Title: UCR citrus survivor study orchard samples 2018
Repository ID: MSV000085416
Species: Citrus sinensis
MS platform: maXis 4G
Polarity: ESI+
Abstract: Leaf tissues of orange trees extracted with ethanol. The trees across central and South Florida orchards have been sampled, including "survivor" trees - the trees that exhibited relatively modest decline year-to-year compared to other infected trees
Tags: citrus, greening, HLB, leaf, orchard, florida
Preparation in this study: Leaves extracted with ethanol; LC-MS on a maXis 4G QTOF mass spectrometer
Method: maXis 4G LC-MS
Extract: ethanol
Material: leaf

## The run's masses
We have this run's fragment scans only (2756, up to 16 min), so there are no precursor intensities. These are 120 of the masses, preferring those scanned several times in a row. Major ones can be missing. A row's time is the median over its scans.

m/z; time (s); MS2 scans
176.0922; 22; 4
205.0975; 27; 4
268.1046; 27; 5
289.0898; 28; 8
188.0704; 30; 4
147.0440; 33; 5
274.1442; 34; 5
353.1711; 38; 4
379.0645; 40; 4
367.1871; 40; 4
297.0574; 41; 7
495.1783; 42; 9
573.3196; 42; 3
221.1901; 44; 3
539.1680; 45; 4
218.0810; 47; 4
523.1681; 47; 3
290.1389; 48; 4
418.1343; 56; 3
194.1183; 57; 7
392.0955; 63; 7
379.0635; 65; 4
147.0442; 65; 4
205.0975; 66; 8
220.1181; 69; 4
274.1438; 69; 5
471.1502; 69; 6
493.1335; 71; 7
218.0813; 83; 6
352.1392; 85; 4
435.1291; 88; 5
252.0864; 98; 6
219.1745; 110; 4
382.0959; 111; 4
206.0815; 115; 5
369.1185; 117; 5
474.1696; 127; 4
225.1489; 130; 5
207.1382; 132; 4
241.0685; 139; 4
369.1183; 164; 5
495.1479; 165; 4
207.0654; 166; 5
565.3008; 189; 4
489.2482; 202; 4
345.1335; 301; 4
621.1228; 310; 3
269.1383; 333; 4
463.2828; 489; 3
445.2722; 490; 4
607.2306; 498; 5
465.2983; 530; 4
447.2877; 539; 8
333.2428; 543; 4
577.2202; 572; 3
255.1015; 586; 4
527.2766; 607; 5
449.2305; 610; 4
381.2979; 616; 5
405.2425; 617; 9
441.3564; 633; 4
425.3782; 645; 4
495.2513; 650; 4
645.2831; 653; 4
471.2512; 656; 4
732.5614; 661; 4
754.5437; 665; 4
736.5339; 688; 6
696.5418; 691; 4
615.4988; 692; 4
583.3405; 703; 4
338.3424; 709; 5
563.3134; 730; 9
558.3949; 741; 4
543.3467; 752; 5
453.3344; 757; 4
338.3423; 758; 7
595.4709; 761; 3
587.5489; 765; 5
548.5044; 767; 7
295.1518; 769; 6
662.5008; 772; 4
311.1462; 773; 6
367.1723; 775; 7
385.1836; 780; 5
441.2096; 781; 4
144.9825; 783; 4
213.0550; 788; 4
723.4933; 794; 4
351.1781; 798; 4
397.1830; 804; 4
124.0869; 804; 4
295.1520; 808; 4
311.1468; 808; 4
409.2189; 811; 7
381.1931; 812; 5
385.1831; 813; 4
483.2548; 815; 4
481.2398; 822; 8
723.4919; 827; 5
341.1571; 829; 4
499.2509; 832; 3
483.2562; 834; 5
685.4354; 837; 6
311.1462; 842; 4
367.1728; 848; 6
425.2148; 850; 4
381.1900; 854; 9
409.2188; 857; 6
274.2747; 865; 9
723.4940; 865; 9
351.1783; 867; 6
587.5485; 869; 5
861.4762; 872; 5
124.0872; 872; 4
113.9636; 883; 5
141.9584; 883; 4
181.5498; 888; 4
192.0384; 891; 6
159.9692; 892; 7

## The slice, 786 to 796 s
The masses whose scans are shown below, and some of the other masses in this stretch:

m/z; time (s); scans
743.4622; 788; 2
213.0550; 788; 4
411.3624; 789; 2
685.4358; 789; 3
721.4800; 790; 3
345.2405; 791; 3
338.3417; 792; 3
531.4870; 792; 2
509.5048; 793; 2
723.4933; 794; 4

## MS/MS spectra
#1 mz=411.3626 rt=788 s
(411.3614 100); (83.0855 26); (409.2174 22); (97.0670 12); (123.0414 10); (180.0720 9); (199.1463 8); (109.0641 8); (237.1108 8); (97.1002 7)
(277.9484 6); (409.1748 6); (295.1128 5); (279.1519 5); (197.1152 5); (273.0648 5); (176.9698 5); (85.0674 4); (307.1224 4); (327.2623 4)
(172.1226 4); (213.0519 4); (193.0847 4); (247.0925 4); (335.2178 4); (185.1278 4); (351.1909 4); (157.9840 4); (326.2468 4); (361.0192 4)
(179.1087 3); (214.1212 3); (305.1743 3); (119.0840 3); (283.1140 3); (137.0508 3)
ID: Ion formula probably C29H47O+.

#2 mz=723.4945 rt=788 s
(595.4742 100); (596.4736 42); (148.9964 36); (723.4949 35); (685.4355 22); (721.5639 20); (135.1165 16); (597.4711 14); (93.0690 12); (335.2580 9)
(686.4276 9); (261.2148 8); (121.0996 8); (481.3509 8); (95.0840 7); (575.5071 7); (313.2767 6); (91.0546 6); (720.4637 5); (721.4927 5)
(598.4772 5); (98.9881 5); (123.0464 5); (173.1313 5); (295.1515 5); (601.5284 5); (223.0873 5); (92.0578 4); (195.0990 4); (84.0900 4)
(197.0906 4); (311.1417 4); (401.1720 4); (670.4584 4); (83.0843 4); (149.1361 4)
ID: A weak lead: PA 38:5, C41H71O8P, [M+H]+.
Peak formulas, by exact mass: m/z 723.4949 C41H72O8P+ precursor | m/z 595.4742 C39H63O4+ | m/z 401.1720 C19H30O7P+ | m/z 335.2580 C21H35O3+ | m/z 135.1165 C10H15+ | m/z 93.0690 C7H9+ | m/z 91.0546 C7H7+

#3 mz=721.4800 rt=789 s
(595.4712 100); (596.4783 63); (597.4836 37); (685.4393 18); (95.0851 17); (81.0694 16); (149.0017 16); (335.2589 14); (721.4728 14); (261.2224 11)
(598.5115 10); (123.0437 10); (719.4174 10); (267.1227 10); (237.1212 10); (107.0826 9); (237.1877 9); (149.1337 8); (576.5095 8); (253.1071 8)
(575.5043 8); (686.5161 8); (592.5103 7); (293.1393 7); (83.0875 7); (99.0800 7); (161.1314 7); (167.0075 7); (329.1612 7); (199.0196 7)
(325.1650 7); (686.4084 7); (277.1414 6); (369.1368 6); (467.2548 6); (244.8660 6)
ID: C41H70O8P+; most likely C41H69O8P as [M+H]+. No structure assigned. Likely class: Glycerophospholipids.
Peak formulas, by exact mass: m/z 721.4728 C41H70O8P+ precursor | m/z 596.4783 C39H64O4+• | m/z 575.5043 C37H67O4+ (loss of C4H3O4P) | m/z 467.2548 C25H40O6P+ | m/z 335.2589 C21H35O3+ | m/z 293.1393 C16H21O5+ | m/z 267.1227 C14H19O5+ | m/z 261.2224 C18H29O+ | m/z 253.1071 C13H17O5+ | m/z 123.0437 C7H7O2+ | m/z 99.0800 C6H11O+ | m/z 95.0851 C7H11+ | m/z 81.0694 C6H9+
Candidates for C41H69O8P [M+H]+, with the chance of each: CCC=CCC=CCC=CCCCCCCCCCC(=O)OC(COC(=O)CCCCCC=CCC=CCC=CCC)COP(=O)(O)OCC: 0.14 | CCC=CCC=CCC=CCCCCCCCC(=O)OCC(COP(=O)(O)OCC)OC(=O)CCCCCCCC=CCC=CCC=CCC: 0.13 | CCC=CCC=CCC=CCC=CCCCCCCC(=O)OC(COC(=O)CCCCCCCC=CCC=CCCC)COP(=O)(O)OCC: 0.12 | CCC=CCC=CCC=CCC=CCC=CCCCCCC(=O)OC(COC(=O)CCCCCCCC=CCCCC)COP(=O)(O)OCC: 0.10 | CCC=CCC=CCC=CCC=CCCCCC(=O)OC(COC(=O)CCCCCCCC=CCC=CCCCCC)COP(=O)(O)OCC: 0.08 | other: 0.43

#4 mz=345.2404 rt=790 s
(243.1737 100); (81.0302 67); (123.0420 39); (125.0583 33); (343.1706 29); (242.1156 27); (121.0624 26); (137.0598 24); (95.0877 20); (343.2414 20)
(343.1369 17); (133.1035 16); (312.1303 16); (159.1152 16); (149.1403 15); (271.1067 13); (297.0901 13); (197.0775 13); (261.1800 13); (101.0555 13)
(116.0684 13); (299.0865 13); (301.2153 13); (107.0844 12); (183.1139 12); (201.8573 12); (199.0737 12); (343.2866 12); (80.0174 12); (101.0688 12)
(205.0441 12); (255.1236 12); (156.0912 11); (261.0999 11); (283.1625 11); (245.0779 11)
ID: Ion formula probably C20H34NaO3+.

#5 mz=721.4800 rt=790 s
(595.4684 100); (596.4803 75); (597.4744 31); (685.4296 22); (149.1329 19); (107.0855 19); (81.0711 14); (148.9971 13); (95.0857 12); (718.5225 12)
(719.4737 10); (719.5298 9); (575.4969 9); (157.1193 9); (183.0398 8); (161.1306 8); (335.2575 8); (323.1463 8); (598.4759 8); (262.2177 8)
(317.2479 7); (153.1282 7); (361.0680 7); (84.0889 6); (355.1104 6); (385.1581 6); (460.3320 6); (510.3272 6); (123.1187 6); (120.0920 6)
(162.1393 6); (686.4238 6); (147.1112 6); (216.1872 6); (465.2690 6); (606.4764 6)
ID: C41H70O8P+; most likely C41H69O8P as [M+H]+. No structure assigned.

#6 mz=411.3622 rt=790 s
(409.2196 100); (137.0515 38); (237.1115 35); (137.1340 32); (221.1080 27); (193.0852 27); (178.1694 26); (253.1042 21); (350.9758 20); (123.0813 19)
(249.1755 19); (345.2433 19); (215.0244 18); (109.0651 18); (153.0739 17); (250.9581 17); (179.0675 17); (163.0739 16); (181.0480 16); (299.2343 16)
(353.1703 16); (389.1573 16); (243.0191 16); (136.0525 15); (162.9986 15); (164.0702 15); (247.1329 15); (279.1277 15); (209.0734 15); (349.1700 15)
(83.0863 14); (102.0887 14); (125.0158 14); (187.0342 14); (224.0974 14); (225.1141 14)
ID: Ion formula probably C29H47O+. This scan alone may not settle the call. Some main peaks are unassigned, so the spectrum may be mixed.

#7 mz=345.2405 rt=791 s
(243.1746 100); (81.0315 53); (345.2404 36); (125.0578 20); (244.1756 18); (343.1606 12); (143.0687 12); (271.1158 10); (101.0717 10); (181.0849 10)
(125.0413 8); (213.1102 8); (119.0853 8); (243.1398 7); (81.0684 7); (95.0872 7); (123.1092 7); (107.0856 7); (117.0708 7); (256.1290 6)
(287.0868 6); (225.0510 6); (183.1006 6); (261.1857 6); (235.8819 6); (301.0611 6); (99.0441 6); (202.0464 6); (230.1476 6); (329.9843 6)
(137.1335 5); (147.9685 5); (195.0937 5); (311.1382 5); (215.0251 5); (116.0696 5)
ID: Ion formula probably C20H34NaO3+.
Peak formulas, by exact mass: m/z 345.2404 C20H34NaO3+ precursor | m/z 261.1857 C17H25O2+ | m/z 243.1746 C17H23O+ | m/z 183.1006 C10H15O3+ (loss of C10H19Na) | m/z 143.0687 C5H12NaO3+ | m/z 125.0578 C5H10NaO2+ | m/z 119.0853 C9H11+ | m/z 117.0708 C9H9+ | m/z 107.0856 C8H11+ | m/z 99.0441 C5H7O2+ | m/z 81.0315 C3H6NaO+

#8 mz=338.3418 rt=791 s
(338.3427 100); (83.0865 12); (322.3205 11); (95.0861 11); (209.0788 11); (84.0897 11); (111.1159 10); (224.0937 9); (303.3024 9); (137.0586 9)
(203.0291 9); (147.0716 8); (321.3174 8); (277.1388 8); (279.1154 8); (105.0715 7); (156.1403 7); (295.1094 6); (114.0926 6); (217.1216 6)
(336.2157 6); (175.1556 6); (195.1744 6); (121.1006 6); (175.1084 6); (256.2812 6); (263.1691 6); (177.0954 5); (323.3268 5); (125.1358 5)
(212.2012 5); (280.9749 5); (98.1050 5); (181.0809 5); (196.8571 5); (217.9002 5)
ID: Ion formula probably C22H44NO+. This scan alone may not settle the call.

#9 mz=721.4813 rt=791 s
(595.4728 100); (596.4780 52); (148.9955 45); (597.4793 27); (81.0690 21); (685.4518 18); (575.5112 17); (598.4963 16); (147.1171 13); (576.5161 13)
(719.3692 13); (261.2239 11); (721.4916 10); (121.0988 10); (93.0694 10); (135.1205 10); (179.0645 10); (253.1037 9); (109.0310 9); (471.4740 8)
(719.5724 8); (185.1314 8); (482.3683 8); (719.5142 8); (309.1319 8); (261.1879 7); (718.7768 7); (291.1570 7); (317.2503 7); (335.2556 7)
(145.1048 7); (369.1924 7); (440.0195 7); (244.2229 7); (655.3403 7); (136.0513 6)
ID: C41H70O8P+; most likely C41H69O8P as [M+H]+. No structure assigned. Likely class: Glycerophospholipids.
Peak formulas, by exact mass: m/z 598.4963 C39H66O4+• | m/z 596.4780 C39H64O4+• | m/z 147.1171 C11H15+ | m/z 93.0694 C7H9+ | m/z 81.0690 C6H9+
Candidates for C41H69O8P [M+H]+, with the chance of each: CCC=CCC=CCC=CCCCCCCCCCC(=O)OC(COC(=O)CCCCCC=CCC=CCC=CCC)COP(=O)(O)OCC: 0.15 | CCC=CCC=CCC=CCCCCCCCC(=O)OCC(COP(=O)(O)OCC)OC(=O)CCCCCCCC=CCC=CCC=CCC: 0.14 | CCC=CCC=CCC=CCC=CCCCCC(=O)OC(COC(=O)CCCCCCCC=CCC=CCCCCC)COP(=O)(O)OCC: 0.09 | CCC=CCC=CCC=CCC=CCCCCCCC(=O)OC(COC(=O)CCCCCCCC=CCC=CCCC)COP(=O)(O)OCC: 0.08 | CCC=CCC=CCC=CCC=CCC=CCCCCCC(=O)OC(COC(=O)CCCCCCCC=CCCCC)COP(=O)(O)OCC: 0.06 | other: 0.48

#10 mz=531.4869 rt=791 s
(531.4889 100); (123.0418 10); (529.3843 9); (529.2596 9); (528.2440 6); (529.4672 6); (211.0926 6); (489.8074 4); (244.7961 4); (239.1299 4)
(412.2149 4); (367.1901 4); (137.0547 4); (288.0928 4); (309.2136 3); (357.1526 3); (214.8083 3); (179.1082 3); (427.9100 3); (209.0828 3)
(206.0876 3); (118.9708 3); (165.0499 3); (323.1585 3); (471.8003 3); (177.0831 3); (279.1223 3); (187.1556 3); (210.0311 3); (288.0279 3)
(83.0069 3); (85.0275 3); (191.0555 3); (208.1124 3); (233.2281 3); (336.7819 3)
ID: Ion formula C32H64N2NaO2+; adduct and structure open. This ion alone may not settle the call.

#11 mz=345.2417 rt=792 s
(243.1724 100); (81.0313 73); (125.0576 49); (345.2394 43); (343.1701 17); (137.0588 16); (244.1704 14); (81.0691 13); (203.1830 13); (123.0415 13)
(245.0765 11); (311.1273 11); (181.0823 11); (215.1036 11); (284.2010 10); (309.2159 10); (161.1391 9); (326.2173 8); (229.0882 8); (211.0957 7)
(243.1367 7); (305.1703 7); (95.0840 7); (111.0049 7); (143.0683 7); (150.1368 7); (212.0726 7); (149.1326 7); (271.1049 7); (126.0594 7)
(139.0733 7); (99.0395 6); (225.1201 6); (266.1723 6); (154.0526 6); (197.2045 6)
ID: Ion formula probably C20H34NaO3+. This scan alone may not settle the call.
Peak formulas, by exact mass: m/z 345.2394 C20H34NaO3+ precursor | m/z 243.1724 C15H24NaO+ (loss of C5H10O2) | m/z 243.1367 C14H20NaO2+ (loss of C6H14O) | m/z 215.1036 C12H16NaO2+ (loss of C8H18O) | m/z 149.1326 C11H17+ (loss of C9H17NaO3) | m/z 143.0683 C5H12NaO3+ | m/z 139.0733 C6H12NaO2+ | m/z 137.0588 C8H9O2+ | m/z 125.0576 C5H10NaO2+ | m/z 123.0415 C5H8NaO2+ | m/z 111.0049 C3H4NaO3+ | m/z 81.0691 C6H9+ | m/z 81.0313 C3H6NaO+

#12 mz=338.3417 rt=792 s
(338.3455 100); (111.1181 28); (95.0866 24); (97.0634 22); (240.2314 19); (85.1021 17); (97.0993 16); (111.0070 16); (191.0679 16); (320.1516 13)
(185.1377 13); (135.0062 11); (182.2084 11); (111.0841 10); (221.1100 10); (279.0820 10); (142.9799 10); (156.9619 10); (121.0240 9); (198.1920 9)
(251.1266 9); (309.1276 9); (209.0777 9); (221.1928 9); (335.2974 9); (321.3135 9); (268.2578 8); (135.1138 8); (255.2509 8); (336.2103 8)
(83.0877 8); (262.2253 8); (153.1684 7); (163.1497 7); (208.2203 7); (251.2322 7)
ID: Fragments with one fitting formula: 111.0070 C5H3O3+.

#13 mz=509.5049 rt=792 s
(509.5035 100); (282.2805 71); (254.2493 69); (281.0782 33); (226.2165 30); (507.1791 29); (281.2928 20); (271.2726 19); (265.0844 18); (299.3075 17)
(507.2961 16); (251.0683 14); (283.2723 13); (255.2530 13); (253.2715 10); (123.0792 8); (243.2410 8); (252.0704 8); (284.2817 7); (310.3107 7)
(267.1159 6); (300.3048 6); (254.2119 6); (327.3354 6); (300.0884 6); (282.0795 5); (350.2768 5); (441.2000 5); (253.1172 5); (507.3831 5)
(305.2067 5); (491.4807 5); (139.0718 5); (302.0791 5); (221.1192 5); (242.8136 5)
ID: Ion formula probably C32H65N2O2+. This scan alone may not settle the call.

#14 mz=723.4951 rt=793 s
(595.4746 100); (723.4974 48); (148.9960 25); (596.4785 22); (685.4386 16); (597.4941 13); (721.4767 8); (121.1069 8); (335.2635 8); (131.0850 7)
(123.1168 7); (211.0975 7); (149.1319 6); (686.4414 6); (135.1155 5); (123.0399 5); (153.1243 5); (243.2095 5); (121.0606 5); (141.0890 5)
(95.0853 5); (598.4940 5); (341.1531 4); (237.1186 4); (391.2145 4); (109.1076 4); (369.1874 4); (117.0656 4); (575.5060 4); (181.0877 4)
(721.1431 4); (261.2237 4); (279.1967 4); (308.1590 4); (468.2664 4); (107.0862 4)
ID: Ion formula probably C41H72O8P+. Likely class: Glycerophospholipids.
Peak formulas, by exact mass: m/z 723.4974 C41H72O8P+ precursor | m/z 595.4746 C39H63O4+ | m/z 575.5060 C37H67O4+ (loss of C4H5O4P) | m/z 341.1531 C24H21O2+ | m/z 243.2095 C18H27+ | m/z 211.0975 C11H15O4+ | m/z 149.1319 C11H17+ | m/z 131.0850 C10H11+ | m/z 123.1168 C9H15+ | m/z 95.0853 C7H11+

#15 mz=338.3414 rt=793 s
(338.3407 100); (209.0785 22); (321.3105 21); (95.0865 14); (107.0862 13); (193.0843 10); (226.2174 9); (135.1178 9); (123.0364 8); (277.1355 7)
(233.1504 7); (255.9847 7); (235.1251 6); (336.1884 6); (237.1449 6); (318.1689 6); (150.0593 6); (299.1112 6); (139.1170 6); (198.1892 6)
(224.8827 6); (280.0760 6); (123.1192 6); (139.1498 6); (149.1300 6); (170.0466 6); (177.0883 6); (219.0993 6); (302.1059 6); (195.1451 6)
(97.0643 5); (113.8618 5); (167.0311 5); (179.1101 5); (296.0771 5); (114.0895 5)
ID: Ion formula probably C22H44NO+. This scan alone may not settle the call.

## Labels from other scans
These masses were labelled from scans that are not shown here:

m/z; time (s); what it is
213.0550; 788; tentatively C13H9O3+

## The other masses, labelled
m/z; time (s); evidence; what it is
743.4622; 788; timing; probably [M+Na]+ of the molecule that gives 721.4800 (C41H69O8P)
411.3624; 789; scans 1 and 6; tentatively C29H47O+
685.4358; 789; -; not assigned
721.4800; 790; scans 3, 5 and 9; probably C41H69O8P [M+H]+
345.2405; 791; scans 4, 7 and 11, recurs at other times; tentatively C20H34NaO3+ (perhaps background, or a peak's tail)
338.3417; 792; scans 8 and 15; tentatively C22H44NO+
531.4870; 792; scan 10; probably C32H64N2NaO2+
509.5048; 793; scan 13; tentatively C32H65N2O2+
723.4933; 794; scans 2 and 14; tentatively PA 38:5, C41H71O8P [M+H]+

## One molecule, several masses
- At 790 s, 2 masses probably come from one molecule, C41H69O8P: 721.4800 [M+H]+ and 743.4622 [M+Na]+.